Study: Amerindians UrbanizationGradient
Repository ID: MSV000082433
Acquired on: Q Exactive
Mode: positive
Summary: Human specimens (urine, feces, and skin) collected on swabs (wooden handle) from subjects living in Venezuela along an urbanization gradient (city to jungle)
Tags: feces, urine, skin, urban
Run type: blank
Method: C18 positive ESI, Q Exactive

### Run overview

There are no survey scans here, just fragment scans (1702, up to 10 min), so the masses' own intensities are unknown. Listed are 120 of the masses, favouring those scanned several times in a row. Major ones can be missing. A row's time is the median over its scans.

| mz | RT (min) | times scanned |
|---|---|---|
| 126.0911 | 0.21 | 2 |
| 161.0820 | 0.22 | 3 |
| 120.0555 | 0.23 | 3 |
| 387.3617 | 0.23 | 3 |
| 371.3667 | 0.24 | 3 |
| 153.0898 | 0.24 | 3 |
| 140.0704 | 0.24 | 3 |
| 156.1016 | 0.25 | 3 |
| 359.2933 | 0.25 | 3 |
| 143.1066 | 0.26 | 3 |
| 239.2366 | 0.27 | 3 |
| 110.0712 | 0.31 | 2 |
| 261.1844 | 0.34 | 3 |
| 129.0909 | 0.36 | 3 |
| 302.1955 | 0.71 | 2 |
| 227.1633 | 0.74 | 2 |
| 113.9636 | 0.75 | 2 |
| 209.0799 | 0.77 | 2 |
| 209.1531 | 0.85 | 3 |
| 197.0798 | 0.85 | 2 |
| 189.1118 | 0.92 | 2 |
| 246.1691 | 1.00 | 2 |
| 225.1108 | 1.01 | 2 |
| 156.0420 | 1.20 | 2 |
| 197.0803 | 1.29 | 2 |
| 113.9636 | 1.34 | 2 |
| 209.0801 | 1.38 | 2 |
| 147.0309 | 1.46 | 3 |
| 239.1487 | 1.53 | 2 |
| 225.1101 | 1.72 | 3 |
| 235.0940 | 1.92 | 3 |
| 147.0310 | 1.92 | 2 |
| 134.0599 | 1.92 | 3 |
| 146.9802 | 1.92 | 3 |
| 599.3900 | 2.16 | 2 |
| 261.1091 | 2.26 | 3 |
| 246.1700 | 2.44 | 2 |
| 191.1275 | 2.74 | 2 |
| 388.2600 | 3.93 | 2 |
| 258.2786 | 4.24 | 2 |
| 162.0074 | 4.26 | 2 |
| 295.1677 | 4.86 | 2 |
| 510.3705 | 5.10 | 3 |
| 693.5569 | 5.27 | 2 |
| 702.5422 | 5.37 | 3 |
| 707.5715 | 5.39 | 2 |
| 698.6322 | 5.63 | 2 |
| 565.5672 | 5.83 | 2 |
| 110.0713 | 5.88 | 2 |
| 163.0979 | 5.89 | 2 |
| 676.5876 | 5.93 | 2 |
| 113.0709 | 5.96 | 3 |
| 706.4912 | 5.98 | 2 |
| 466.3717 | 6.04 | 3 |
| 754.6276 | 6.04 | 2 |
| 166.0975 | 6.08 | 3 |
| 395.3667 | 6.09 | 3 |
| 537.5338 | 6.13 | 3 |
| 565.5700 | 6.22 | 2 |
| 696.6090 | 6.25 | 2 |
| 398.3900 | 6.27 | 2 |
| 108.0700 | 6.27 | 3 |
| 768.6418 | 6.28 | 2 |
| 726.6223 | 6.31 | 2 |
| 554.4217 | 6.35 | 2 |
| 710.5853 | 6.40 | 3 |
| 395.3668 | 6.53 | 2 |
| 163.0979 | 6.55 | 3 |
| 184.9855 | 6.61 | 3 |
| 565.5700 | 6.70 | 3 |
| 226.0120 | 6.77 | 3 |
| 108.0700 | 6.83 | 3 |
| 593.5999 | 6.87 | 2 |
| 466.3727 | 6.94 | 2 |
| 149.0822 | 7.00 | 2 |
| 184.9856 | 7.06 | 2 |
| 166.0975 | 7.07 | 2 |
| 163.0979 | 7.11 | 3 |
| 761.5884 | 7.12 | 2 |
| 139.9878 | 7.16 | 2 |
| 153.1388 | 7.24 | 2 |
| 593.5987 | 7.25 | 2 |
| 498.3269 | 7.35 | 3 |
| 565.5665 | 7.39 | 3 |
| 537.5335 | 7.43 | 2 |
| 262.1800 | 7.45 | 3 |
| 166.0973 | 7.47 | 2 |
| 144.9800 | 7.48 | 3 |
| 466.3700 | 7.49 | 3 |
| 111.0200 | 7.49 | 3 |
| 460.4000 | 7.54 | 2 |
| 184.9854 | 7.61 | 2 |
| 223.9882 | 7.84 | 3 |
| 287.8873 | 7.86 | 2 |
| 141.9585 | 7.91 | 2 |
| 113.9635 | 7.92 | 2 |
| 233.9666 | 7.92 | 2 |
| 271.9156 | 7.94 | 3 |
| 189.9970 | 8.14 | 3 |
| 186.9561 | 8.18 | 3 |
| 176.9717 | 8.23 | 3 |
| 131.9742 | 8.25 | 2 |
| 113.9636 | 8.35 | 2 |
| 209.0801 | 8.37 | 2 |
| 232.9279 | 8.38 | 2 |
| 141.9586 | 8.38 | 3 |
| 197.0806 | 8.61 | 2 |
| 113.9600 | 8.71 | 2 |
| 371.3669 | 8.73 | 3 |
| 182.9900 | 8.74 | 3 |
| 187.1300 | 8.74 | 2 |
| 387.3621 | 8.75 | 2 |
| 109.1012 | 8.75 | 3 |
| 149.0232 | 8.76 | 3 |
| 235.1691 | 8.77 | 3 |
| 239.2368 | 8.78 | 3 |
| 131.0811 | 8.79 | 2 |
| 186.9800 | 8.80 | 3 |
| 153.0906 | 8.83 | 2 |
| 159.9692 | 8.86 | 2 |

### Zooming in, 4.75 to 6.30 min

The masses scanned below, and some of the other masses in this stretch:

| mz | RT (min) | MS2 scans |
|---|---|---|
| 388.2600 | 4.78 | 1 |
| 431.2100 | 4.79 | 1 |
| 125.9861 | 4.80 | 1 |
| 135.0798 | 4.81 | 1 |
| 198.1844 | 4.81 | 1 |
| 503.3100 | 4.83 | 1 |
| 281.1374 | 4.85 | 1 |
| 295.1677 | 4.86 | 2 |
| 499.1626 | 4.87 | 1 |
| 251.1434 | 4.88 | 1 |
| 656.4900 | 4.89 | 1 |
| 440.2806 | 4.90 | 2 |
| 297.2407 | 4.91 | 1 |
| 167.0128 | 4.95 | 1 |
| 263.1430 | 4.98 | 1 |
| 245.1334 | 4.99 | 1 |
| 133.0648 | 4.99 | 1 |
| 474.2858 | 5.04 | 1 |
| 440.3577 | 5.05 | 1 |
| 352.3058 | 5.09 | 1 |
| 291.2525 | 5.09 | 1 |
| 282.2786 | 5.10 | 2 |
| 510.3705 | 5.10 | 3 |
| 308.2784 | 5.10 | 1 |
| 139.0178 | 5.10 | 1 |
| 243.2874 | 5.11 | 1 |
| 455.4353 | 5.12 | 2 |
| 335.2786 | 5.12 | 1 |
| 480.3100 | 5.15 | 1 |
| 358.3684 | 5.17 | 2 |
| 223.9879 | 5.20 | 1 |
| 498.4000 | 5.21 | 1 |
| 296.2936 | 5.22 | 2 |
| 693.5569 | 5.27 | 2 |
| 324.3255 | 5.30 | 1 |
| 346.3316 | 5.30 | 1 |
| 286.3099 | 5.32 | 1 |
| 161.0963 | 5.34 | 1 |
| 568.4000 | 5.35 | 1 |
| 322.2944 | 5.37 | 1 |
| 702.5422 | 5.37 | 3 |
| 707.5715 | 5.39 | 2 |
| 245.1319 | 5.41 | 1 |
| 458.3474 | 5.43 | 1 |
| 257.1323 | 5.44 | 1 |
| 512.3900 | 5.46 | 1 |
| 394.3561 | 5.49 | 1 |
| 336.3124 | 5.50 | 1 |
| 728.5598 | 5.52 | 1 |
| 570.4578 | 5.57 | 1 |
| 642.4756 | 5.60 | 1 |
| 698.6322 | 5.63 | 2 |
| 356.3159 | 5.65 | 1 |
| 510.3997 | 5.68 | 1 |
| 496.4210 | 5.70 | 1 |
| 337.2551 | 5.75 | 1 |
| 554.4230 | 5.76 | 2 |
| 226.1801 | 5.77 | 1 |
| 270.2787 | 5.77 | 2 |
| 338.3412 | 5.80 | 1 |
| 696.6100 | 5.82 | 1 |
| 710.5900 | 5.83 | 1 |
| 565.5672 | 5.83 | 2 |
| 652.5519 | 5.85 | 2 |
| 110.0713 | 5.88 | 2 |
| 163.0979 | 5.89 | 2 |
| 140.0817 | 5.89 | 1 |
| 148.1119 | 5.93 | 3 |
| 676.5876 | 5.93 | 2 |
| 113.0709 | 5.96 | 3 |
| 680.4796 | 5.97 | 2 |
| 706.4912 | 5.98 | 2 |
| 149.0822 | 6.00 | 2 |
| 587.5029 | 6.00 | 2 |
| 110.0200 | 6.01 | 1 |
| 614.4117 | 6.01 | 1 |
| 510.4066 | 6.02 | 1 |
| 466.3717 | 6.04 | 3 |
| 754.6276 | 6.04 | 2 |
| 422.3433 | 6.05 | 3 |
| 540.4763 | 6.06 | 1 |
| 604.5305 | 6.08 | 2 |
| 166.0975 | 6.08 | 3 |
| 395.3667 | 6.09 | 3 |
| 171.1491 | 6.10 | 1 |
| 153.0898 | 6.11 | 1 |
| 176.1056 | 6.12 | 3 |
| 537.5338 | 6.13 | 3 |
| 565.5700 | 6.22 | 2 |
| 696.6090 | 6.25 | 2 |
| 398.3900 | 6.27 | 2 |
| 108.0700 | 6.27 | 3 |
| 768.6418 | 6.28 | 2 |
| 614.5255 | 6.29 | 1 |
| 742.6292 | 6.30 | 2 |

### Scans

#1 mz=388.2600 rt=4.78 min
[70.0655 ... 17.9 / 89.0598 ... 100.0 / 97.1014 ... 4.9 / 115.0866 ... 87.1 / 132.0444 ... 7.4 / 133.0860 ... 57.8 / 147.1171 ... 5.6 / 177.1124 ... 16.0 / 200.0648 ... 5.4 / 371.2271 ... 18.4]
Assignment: Fragments with one fitting formula: 147.1171 C11H15+, 115.0866 C5H11N2O+, 89.0598 C4H9O2+, 70.0655 C4H8N+. Often a marker: 89.0598 (polyethylene glycol unit), 70.0655 (proline immonium); isomers are possible.

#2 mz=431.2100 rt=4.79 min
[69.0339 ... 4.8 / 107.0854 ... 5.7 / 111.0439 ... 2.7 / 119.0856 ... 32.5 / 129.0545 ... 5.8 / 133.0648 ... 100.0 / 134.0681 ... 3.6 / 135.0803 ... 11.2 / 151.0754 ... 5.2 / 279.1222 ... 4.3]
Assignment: C24H31O7+; most likely C24H30O7 as [M+H]+. No structure assigned.
Annotated peaks: 279.1222: C15H19O5+ (C9H12O2 lost); 151.0754: C9H11O2+; 135.0803: C9H11O+; 133.0648: C9H9O+; 129.0545: C6H9O3+; 119.0856: C9H11+; 107.0854: C8H11+; 69.0339: C4H5O+

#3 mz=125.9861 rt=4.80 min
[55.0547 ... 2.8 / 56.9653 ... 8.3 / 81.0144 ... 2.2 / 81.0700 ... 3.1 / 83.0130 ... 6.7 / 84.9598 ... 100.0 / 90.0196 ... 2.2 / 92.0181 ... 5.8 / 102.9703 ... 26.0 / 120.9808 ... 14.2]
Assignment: Probably not a sample metabolite as such: calcium adduct ion, CaC3H4NO2+.

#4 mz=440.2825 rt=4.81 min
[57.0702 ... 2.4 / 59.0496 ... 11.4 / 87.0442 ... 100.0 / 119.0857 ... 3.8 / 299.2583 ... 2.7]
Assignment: Ion formula probably C20H42NO9+. May be an in-source fragment.
Annotated peaks: 87.0442: C4H7O2+; 59.0496: C3H7O+

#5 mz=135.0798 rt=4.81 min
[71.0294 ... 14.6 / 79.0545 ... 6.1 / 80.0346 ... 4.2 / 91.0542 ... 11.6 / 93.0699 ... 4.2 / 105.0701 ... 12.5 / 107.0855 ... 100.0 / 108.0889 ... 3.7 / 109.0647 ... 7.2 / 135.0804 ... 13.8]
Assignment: C9H11O+; most likely C9H10O as [M+H]+. No structure assigned. Class: Benzene and substituted derivatives.
Structure candidates for C9H10O [M+H]+, most likely first: 3,4-Dimethylbenzaldehyde, Cc1ccc(C=O)cc1C 0.15; 2,4-Dimethylbenzaldehyde, Cc1ccc(C=O)c(C)c1 0.07; 3,5-Dimethylbenzaldehyde, Cc1cc(C)cc(C=O)c1 0.04; something else 0.74
Annotated peaks: 135.0804: C9H11O+ precursor; 109.0647: C7H9O+ (C2H2 lost); 107.0855: C8H11+ (CO lost); 105.0701: C8H9+ (CH2O lost); 93.0699: C7H9+ (C2H2O lost); 91.0542: C7H7+ (C2H4O lost); 79.0545: C6H7+ (C3H4O lost)

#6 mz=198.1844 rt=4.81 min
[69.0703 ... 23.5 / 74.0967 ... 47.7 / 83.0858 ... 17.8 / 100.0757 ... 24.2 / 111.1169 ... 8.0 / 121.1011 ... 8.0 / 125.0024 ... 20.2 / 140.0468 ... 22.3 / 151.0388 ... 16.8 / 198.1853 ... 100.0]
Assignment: C12H24NO+; most likely C12H23NO as [M+H]+. No structure assigned.
Annotated peaks: 198.1853: C12H24NO+ precursor; 121.1011: C9H13+; 111.1169: C8H15+ (C4H9NO lost); 100.0757: C5H10NO+ (C7H14 lost); 83.0858: C6H11+ (C6H13NO lost); 74.0967: C4H12N+ (C8H12O lost); 69.0703: C5H9+ (C7H15NO lost)

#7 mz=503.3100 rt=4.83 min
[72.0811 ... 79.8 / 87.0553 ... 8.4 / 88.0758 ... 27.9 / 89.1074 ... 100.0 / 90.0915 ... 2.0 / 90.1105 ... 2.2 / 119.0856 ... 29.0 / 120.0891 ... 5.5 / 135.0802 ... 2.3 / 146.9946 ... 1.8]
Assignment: Ion formula probably C24H49NaO7P+. This ion alone may not settle the call. Much of the strong signal is not assigned to this ion.

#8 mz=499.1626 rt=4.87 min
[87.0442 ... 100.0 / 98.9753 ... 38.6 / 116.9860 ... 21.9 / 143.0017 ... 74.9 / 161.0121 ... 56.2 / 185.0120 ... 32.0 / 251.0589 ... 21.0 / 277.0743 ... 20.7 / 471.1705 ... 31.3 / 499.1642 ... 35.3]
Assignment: Fragments with one fitting formula: 87.0442 C4H7O2+.

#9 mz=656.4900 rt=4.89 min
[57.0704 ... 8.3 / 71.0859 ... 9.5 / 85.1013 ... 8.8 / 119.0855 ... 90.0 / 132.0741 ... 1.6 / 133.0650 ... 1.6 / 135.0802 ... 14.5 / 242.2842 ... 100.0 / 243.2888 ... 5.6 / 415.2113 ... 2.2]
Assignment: Fragments with one fitting formula: 119.0855 C9H11+, 85.1013 C6H13+, 71.0859 C5H11+, 57.0704 C4H9+. Tentative formulas, best first: C40H66NO6+ 0.43.

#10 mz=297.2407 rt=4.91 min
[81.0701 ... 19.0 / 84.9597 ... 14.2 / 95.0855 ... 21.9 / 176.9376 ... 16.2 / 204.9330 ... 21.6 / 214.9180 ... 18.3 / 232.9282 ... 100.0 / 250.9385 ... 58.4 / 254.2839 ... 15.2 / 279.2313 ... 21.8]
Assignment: Composition C18H33O3+; not identified further. Much of the strong signal is not assigned to this ion.

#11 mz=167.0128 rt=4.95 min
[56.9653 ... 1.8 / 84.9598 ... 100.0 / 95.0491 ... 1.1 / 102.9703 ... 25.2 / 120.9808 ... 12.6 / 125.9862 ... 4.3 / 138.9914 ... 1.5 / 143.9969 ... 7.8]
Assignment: Probably not a sample metabolite as such: calcium adduct ion, CaC5H7N2O2+.

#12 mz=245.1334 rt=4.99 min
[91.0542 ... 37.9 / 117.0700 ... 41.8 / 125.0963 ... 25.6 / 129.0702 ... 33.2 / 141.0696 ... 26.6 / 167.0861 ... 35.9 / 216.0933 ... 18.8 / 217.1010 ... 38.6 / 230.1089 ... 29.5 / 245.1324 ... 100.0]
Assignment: Precursor ion composition C19H17+; no structure assigned.
Annotated peaks: 245.1324: C19H17+ precursor; 230.1089: C18H14+•; 217.1010: C17H13+ (C2H4 lost); 216.0933: C17H12+•; 167.0861: C13H11+ (C6H6 lost); 141.0696: C11H9+ (C8H8 lost); 129.0702: C10H9+ (C9H8 lost); 117.0700: C9H9+ (C10H8 lost); 91.0542: C7H7+ (C12H10 lost)

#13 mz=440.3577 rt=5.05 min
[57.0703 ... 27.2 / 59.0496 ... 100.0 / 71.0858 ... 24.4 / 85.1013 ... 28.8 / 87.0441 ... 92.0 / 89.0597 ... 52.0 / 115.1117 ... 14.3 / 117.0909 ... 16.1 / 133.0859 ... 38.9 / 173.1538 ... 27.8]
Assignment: C22H50NO7+; most likely C22H46O7 as [M+NH4]+. No structure assigned.
Structure candidates for C22H46O7 [M+NH4]+, most likely first: CCCCCCCCCCOCCOCCOCCOCCOCCOCCO 0.44; CC(C)CCCCCCCOCCOCCOCCOCCOCCOCCO 0.07; something else 0.49
Annotated peaks: 173.1538: C10H21O2+; 133.0859: C6H13O3+; 117.0909: C6H13O2+; 115.1117: C7H15O+; 89.0597: C4H9O2+; 87.0441: C4H7O2+; 85.1013: C6H13+; 71.0858: C5H11+; 59.0496: C3H7O+; 57.0703: C4H9+

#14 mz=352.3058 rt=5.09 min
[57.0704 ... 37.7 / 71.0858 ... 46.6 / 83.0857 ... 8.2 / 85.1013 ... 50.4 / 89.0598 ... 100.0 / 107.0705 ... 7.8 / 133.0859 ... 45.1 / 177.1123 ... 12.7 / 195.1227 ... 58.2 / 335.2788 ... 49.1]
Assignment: C18H42NO5+; most likely C18H38O5 as [M+NH4]+. No structure assigned. Class: Organooxygen compounds.
Structure candidates for C18H38O5 [M+NH4]+, most likely first: 2-[2-[2-(2-decoxyethoxy)ethoxy]ethoxy]ethanol, CCCCCCCCCCOCCOCCOCCOCCO 0.37; 2-[2-[2-[2-(8-methylnonoxy)ethoxy]ethoxy]ethoxy]ethanol, CC(C)CCCCCCCOCCOCCOCCOCCO 0.05; something else 0.58
Annotated peaks: 335.2788: C18H39O5+ (NH3 lost); 195.1227: C8H19O5+ (C10H23N lost); 107.0705: C4H11O3+; 85.1013: C6H13+; 83.0857: C6H11+; 71.0858: C5H11+; 57.0704: C4H9+

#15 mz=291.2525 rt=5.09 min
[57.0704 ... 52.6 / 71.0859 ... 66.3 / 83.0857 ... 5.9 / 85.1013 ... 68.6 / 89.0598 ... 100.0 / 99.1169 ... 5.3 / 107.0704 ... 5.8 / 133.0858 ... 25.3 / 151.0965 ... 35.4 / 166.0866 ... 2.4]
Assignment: [M+H]+ of C16H34O4; a weak lead is 2-[2-(2-decoxyethoxy)ethoxy]ethanol, CCCCCCCCCCOCCOCCOCCO or something close to it. Class: Organooxygen compounds.
Annotated peaks: 151.0965: C6H15O4+ (C10H20 lost); 107.0704: C4H11O3+ (C12H24O lost); 99.1169: C7H15+ (C9H20O4 lost); 85.1013: C6H13+; 83.0857: C6H11+; 71.0859: C5H11+; 57.0704: C4H9+

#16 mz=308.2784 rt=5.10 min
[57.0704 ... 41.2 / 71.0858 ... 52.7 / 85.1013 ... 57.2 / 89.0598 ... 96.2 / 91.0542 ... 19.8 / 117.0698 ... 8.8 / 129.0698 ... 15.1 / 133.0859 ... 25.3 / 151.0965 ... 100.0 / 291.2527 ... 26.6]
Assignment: Comes out with scan 15, and together they fit one molecule, C16H34O4, as [M+H]+ there and [M+NH4]+ here. So this ion is probably C16H38NO4+.
Structure candidates for C16H34O4 [M+NH4]+, most likely first: 2-[2-(2-decoxyethoxy)ethoxy]ethanol, CCCCCCCCCCOCCOCCOCCO 0.49; 2-[2-[2-(8-methylnonoxy)ethoxy]ethoxy]ethanol, CC(C)CCCCCCCOCCOCCOCCO 0.14; 2-[2-[2-(3-methylnonoxy)ethoxy]ethoxy]ethanol, CCCCCCC(C)CCOCCOCCOCCO 0.06; 2-[2-[2-(7-methylnonoxy)ethoxy]ethoxy]ethanol, CCC(C)CCCCCCOCCOCCOCCO 0.04; something else 0.27
Annotated peaks: 291.2527: C16H35O4+ (NH3 lost); 151.0965: C6H15O4+ (C10H23N lost); 91.0542: C7H7+; 85.1013: C6H13+; 71.0858: C5H11+; 57.0704: C4H9+

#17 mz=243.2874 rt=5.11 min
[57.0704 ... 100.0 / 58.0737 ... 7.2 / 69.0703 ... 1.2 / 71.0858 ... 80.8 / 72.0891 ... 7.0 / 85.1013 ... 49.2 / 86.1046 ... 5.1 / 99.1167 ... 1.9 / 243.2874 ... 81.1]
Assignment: Composition C16H36N+; not identified further. What was isolated is the M+1 isotope of that ion.

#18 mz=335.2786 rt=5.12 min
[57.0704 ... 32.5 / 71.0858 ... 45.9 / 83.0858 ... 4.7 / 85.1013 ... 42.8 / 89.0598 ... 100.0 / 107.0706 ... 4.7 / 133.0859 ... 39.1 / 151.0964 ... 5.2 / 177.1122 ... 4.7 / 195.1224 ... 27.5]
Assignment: Appears at about the same time as scan 14, and the two masses fit one molecule, C18H38O5, as [M+NH4]+ there and [M+H]+ here. [M+H]+ of C18H38O5; a weak lead is 2-[2-[2-(2-decoxyethoxy)ethoxy]ethoxy]ethanol, CCCCCCCCCCOCCOCCOCCOCCO or something close to it. Class: Organooxygen compounds.
Annotated peaks: 195.1224: C8H19O5+ (C10H20 lost); 151.0964: C6H15O4+ (C12H24O lost); 107.0706: C4H11O3+; 85.1013: C6H13+; 83.0858: C6H11+; 71.0858: C5H11+; 57.0704: C4H9+

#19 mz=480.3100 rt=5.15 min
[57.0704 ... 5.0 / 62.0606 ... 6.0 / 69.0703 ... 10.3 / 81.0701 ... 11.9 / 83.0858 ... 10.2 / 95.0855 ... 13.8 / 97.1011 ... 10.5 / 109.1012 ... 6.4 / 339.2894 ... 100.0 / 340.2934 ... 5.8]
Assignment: Level 3: LPE 18:1 | C23H46NO7P | [M+H]+.
Annotated peaks: 339.2894: C21H39O3+ (C2H8NO4P lost); 109.1012: C8H13+; 97.1011: C7H13+; 95.0855: C7H11+; 83.0858: C6H11+; 81.0701: C6H9+; 69.0703: C5H9+; 62.0606: C2H8NO+; 57.0704: C4H9+

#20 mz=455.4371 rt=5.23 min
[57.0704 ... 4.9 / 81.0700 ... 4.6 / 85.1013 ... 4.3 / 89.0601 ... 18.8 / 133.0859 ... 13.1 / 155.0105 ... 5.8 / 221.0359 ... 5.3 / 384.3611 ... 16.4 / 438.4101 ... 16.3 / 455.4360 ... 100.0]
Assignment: Neutral losses: NH3 to 438.4101. Fragments with one fitting formula: 89.0601 C4H9O2+, 85.1013 C6H13+, 81.0700 C6H9+, 57.0704 C4H9+. Often a marker: 89.0601 (polyethylene glycol unit); isomers are possible.

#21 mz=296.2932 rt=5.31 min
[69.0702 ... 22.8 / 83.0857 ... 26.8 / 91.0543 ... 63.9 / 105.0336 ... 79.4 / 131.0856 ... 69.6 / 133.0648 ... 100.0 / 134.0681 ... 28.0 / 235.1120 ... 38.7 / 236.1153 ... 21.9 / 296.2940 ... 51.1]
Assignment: Ion formula probably C19H38NO+. This scan alone may not settle the call.

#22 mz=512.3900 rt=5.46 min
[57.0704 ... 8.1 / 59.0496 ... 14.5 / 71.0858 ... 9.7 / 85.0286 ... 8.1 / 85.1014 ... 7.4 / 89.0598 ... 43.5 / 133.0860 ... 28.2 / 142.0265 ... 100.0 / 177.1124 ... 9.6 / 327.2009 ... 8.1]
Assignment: Fragments with one fitting formula: 89.0598 C4H9O2+, 85.1014 C6H13+, 85.0286 C4H5O2+, 71.0858 C5H11+, 59.0496 C3H7O+, 57.0704 C4H9+. Often a marker: 89.0598 (polyethylene glycol unit); isomers are possible.

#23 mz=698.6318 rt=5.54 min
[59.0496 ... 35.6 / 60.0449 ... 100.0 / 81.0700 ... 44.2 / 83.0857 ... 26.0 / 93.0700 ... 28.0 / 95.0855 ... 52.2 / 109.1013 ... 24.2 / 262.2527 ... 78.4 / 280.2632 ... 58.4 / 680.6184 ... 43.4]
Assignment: A weak lead: Cer 42:1;O5, C42H83NO6, [M+H]+.
Annotated peaks: 680.6184: C42H82NO5+ (H2O lost); 280.2632: C18H34NO+; 262.2527: C18H32N+; 109.1013: C8H13+; 95.0855: C7H11+; 93.0700: C7H9+; 83.0857: C6H11+; 81.0700: C6H9+; 60.0449: C2H6NO+; 59.0496: C3H7O+

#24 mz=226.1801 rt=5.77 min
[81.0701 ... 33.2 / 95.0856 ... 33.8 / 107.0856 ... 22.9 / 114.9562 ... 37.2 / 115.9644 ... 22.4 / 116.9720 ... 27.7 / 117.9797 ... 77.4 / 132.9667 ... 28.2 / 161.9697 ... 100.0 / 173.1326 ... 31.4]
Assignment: Ion formula probably C13H24NO2+. This scan alone may not settle the call. Much of the strong signal is not assigned to this ion.

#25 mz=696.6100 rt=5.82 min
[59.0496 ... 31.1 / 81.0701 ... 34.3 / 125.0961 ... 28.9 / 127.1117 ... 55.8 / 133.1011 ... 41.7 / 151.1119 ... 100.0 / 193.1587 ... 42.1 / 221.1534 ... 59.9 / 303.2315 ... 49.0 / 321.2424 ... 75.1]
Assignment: Fragments with one fitting formula: 133.1011 C10H13+, 81.0701 C6H9+, 59.0496 C3H7O+. Tentative formulas, best first: C42H82NO6+ 0.36.

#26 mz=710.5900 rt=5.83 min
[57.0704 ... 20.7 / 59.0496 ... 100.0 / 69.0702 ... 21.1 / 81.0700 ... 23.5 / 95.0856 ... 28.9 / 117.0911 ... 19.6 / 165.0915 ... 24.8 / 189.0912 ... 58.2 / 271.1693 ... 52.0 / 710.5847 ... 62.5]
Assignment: Fragments with one fitting formula: 95.0856 C7H11+, 81.0700 C6H9+, 69.0702 C5H9+, 59.0496 C3H7O+, 57.0704 C4H9+. Tentative formulas, best first: C42H80NO7+ 0.35.

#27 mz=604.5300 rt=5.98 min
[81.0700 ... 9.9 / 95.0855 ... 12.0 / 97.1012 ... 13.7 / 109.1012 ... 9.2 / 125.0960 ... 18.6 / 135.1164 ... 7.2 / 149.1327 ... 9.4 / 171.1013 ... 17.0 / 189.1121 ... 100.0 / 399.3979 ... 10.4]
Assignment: Tentative formulas, best first: C38H70NO4+ 0.79. Top candidate: [M+NH4]+ of C38H66O4. Under C38H70NO4+: peaks explained: 399.3979 C29H51+, 189.1121 C9H17O4+, 171.1013 C9H15O3+, 149.1327 C11H17+, 135.1164 C10H15+, 125.0960 C8H13O+, 109.1012 C8H13+, 97.1012 C7H13+, 95.0855 C7H11+, 81.0700 C6H9+.

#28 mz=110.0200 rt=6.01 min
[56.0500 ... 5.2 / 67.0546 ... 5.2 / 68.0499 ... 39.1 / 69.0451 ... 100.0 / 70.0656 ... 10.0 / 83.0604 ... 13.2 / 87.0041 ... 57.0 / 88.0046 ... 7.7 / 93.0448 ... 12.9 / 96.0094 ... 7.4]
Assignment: Unassigned.

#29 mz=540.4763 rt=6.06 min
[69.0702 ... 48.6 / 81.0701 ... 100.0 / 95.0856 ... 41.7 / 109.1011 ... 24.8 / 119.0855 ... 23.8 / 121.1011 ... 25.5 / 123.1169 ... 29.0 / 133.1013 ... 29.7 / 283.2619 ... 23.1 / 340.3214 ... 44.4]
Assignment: Tentative formulas, best first: C36H62NO2+ 0.74. Top candidate: [M+H]+ of C36H61NO2. Under C36H62NO2+: fragment formulas: 340.3214 C21H42NO2+, 283.2619 C18H35O2+, 133.1013 C10H13+, 123.1169 C9H15+, 121.1011 C9H13+, 119.0855 C9H11+, 109.1011 C8H13+, 95.0856 C7H11+, 81.0701 C6H9+, 69.0702 C5H9+.

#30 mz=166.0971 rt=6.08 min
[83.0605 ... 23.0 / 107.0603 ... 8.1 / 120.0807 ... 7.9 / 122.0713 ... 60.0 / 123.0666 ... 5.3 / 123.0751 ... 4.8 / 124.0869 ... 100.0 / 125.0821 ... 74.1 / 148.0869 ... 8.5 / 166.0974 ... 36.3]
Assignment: C8H12N3O+; most likely C8H11N3O as [M+H]+. No structure assigned.
Structure candidates for C8H11N3O [M+H]+, most likely first: N-[(2-methylpyrimidin-4-yl)methyl]acetamide, CC(=O)NCc1ccnc(C)n1 0.05; CC(=O)Cc1cnc(C)nc1N (in silico) 0.05; Cc1ncc(CCC=O)c(N)n1 (in silico) 0.03; something else 0.87
Annotated peaks: 166.0974: C8H12N3O+ precursor; 148.0869: C8H10N3+ (H2O lost); 124.0869: C6H10N3+ (C2H2O lost); 122.0713: C6H8N3+ (C2H4O lost); 107.0603: C6H7N2+ (C2H5NO lost); 83.0605: C4H7N2+ (C4H5NO lost)

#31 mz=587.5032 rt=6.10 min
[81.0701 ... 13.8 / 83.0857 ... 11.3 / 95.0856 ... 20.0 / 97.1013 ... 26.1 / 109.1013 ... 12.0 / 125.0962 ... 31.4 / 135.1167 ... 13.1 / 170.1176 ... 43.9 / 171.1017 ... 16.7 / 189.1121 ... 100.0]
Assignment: Ion formula probably C38H67O4+.
Annotated peaks: 189.1121: C9H17O4+; 171.1017: C9H15O3+; 135.1167: C10H15+; 125.0962: C8H13O+; 109.1013: C8H13+; 97.1013: C7H13+; 95.0856: C7H11+; 83.0857: C6H11+; 81.0701: C6H9+

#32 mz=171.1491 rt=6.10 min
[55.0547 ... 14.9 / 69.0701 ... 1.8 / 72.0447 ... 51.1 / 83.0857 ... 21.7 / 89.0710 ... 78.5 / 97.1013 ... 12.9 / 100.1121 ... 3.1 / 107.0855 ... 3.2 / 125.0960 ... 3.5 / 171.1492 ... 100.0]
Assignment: C9H19N2O+; most likely C9H18N2O as [M+H]+. No structure assigned.
Structure candidates for C9H18N2O [M+H]+, most likely first: 3-Cyclohexyl-1,1-dimethylurea, CN(C)C(=O)NC1CCCCC1 0.28; something else 0.72
Annotated peaks: 171.1492: C9H19N2O+ precursor; 125.0960: C8H13O+ (CH6N2 lost); 107.0855: C8H11+; 100.1121: C6H14N+ (C3H5NO lost); 97.1013: C7H13+ (C2H6N2O lost); 89.0710: C3H9N2O+ (C6H10 lost); 83.0857: C6H11+ (C3H8N2O lost); 72.0447: C3H6NO+ (C6H13N lost); 55.0547: C4H7+ (C5H12N2O lost)

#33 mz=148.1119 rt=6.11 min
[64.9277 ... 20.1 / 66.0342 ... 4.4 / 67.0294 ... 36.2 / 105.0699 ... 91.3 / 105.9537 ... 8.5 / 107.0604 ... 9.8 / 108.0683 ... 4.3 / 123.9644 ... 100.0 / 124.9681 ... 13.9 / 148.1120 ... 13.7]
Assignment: Composition C10H14N+; not identified further. This scan alone may not settle the call. Much of the strong signal is not assigned to this ion.

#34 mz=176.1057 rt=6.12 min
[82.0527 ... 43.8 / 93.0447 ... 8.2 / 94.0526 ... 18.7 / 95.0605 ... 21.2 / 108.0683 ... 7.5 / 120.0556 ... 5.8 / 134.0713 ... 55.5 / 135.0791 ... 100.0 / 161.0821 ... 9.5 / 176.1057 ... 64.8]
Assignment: Ion formula probably C11H14NO+. The call may need more than this one scan.

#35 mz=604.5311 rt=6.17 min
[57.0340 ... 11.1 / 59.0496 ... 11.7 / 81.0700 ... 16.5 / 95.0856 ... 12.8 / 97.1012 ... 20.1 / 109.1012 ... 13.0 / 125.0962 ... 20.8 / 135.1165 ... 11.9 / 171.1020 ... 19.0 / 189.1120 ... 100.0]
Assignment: Ion formula probably C38H70NO4+. This ion alone may not settle the call.
Annotated peaks: 189.1120: C9H17O4+; 171.1020: C9H15O3+; 135.1165: C10H15+; 125.0962: C8H13O+; 109.1012: C8H13+; 97.1012: C7H13+; 95.0856: C7H11+; 81.0700: C6H9+; 59.0496: C3H7O+; 57.0340: C3H5O+

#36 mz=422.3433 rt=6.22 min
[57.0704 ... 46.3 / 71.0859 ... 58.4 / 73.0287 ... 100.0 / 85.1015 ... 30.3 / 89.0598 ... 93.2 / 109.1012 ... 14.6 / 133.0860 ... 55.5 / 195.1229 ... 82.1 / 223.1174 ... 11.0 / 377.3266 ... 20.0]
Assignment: Fragments with one fitting formula: 109.1012 C8H13+, 89.0598 C4H9O2+, 85.1015 C6H13+, 73.0287 C3H5O2+, 71.0859 C5H11+, 57.0704 C4H9+. Often a marker: 89.0598 (polyethylene glycol unit); isomers are possible.

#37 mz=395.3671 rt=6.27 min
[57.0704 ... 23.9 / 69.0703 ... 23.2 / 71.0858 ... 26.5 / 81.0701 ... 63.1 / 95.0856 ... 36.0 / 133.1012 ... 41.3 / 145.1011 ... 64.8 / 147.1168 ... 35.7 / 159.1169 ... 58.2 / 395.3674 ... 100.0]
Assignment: C29H47+; most likely C29H50O2 as [M+H-2H2O]+. No structure assigned. Class: Steroids and steroid derivatives.
Annotated peaks: 395.3674: C29H47+ precursor; 159.1169: C12H15+; 147.1168: C11H15+; 145.1011: C11H13+; 133.1012: C10H13+; 95.0856: C7H11+; 81.0701: C6H9+; 71.0858: C5H11+; 69.0703: C5H9+; 57.0704: C4H9+

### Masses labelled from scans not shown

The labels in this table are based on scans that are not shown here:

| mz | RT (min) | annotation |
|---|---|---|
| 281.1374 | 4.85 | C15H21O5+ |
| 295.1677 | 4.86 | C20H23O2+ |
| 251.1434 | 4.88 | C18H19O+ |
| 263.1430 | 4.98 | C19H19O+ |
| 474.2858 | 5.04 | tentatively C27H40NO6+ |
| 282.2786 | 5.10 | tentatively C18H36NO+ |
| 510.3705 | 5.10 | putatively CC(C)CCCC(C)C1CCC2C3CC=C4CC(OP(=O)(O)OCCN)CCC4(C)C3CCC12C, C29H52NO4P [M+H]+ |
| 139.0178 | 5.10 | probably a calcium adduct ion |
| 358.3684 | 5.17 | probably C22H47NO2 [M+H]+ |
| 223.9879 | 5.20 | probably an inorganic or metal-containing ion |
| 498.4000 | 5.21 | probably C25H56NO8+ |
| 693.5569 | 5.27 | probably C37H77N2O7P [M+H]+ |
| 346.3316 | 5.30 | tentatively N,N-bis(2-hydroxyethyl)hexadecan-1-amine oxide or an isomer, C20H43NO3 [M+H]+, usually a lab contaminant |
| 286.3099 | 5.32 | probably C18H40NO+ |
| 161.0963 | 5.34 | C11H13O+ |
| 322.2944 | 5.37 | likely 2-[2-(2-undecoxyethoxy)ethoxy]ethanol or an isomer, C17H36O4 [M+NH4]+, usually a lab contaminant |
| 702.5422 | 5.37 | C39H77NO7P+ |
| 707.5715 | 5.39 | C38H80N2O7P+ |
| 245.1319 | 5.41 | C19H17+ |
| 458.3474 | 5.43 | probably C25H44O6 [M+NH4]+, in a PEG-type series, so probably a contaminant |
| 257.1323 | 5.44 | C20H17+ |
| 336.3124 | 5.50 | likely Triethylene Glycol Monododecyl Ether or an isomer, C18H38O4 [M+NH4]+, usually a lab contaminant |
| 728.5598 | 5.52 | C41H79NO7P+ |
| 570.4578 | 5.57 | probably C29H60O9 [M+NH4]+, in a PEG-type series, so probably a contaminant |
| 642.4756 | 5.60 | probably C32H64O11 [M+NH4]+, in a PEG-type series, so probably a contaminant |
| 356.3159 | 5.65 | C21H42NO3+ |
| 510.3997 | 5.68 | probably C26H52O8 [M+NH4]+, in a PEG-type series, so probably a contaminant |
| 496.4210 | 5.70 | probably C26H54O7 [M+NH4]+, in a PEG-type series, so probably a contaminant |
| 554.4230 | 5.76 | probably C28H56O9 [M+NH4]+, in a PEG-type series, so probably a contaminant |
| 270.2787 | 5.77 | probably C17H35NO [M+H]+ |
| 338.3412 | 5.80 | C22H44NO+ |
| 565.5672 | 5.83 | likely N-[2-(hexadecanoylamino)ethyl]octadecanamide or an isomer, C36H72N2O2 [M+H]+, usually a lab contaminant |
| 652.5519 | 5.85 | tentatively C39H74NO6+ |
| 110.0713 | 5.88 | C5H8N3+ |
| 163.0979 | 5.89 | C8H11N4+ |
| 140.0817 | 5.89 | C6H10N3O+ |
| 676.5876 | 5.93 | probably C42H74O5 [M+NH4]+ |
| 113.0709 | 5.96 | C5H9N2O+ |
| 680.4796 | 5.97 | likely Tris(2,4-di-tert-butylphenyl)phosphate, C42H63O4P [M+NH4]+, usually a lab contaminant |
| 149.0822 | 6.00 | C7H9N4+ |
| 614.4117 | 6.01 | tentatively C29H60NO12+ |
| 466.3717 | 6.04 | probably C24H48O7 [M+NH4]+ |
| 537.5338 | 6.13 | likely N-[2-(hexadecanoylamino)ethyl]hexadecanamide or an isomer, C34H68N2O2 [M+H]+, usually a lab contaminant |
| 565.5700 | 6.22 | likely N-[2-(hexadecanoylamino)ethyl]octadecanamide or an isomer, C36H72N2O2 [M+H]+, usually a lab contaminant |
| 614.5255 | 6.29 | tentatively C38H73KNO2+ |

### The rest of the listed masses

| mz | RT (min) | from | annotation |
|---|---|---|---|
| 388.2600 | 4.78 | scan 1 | not assigned |
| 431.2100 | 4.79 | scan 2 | probably C24H30O7 [M+H]+ |
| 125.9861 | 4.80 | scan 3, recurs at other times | probably a calcium adduct ion (perhaps background, or a peak's tail) |
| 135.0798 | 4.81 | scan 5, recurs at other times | probably C9H10O [M+H]+ (perhaps background, or a peak's tail) |
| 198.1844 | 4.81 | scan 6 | probably C12H23NO [M+H]+ |
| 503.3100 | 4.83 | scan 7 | tentatively C24H49NaO7P+ (the spectrum may be mixed) |
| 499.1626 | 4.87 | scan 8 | not assigned |
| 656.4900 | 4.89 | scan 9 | not assigned |
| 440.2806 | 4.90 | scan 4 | tentatively C20H42NO9+ |
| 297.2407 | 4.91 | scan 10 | probably C18H33O3+ (the spectrum may be mixed) |
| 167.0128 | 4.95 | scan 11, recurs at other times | probably a calcium adduct ion (perhaps background, or a peak's tail) |
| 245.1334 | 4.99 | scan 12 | C19H17+ |
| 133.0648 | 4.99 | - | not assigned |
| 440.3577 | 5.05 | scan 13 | probably C22H46O7 [M+NH4]+, in a PEG-type series, so probably a contaminant |
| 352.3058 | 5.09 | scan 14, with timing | probably [M+NH4]+ of the molecule that gives 335.2786 (C18H38O5), usually a lab contaminant |
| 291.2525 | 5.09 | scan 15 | tentatively 2-[2-(2-decoxyethoxy)ethoxy]ethanol or an isomer, C16H34O4 [M+H]+, usually a lab contaminant |
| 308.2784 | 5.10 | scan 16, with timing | probably [M+NH4]+ of the molecule that gives 291.2525 (tentatively 2-[2-(2-decoxyethoxy)ethoxy]ethanol or an isomer), usually a lab contaminant |
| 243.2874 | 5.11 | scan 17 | perhaps an isotope peak of C16H36N+ |
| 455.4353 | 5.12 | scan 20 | not assigned |
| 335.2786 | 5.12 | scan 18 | tentatively 2-[2-[2-(2-decoxyethoxy)ethoxy]ethoxy]ethanol or an isomer, C18H38O5 [M+H]+, usually a lab contaminant |
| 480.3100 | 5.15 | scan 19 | LPE 18:1, C23H46NO7P [M+H]+ |
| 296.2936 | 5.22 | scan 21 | tentatively C19H38NO+ |
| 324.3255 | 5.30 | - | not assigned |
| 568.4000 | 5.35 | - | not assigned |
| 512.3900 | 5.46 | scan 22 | not assigned |
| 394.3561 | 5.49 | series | likely a PEG-type polymer or detergent, in a series 44.026 Da apart in neutral mass |
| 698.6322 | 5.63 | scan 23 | tentatively Cer 42:1;O5, C42H83NO6 [M+H]+ |
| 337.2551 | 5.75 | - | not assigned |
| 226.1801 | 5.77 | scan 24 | tentatively C13H24NO2+ (the spectrum may be mixed) |
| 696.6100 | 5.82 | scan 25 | not assigned |
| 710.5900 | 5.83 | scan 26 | not assigned |
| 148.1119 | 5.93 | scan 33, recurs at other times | probably C10H14N+ (the spectrum may be mixed) (perhaps background, or a peak's tail) |
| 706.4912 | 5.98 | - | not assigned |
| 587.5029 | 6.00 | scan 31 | tentatively C38H67O4+ |
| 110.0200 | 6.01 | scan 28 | not assigned |
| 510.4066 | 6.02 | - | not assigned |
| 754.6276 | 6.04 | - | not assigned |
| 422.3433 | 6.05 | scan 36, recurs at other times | not assigned (perhaps background, or a peak's tail) |
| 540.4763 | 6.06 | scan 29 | not assigned |
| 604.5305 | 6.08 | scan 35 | tentatively C38H70NO4+ |
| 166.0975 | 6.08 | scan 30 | probably C8H11N3O [M+H]+ |
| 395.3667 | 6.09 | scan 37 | probably C29H50O2 [M+H-2H2O]+ |
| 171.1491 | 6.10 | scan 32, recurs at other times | probably C9H18N2O [M+H]+ (perhaps background, or a peak's tail) |
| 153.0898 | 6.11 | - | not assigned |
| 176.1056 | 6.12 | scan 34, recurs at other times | tentatively C11H14NO+ (perhaps background, or a peak's tail) |
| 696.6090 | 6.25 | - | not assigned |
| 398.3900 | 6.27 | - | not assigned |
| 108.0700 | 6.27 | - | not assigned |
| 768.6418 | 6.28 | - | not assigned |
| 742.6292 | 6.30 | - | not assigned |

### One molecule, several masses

- At 5.09 min, 2 masses probably come from one molecule, tentatively 2-[2-(2-decoxyethoxy)ethoxy]ethanol or an isomer (C16H34O4), usually a lab contaminant: 291.2525 [M+H]+ and 308.2784 [M+NH4]+.
- At 5.12 min, 2 masses probably come from one molecule, tentatively 2-[2-[2-(2-decoxyethoxy)ethoxy]ethoxy]ethanol or an isomer (C18H38O5), usually a lab contaminant: 335.2786 [M+H]+ and 352.3058 [M+NH4]+.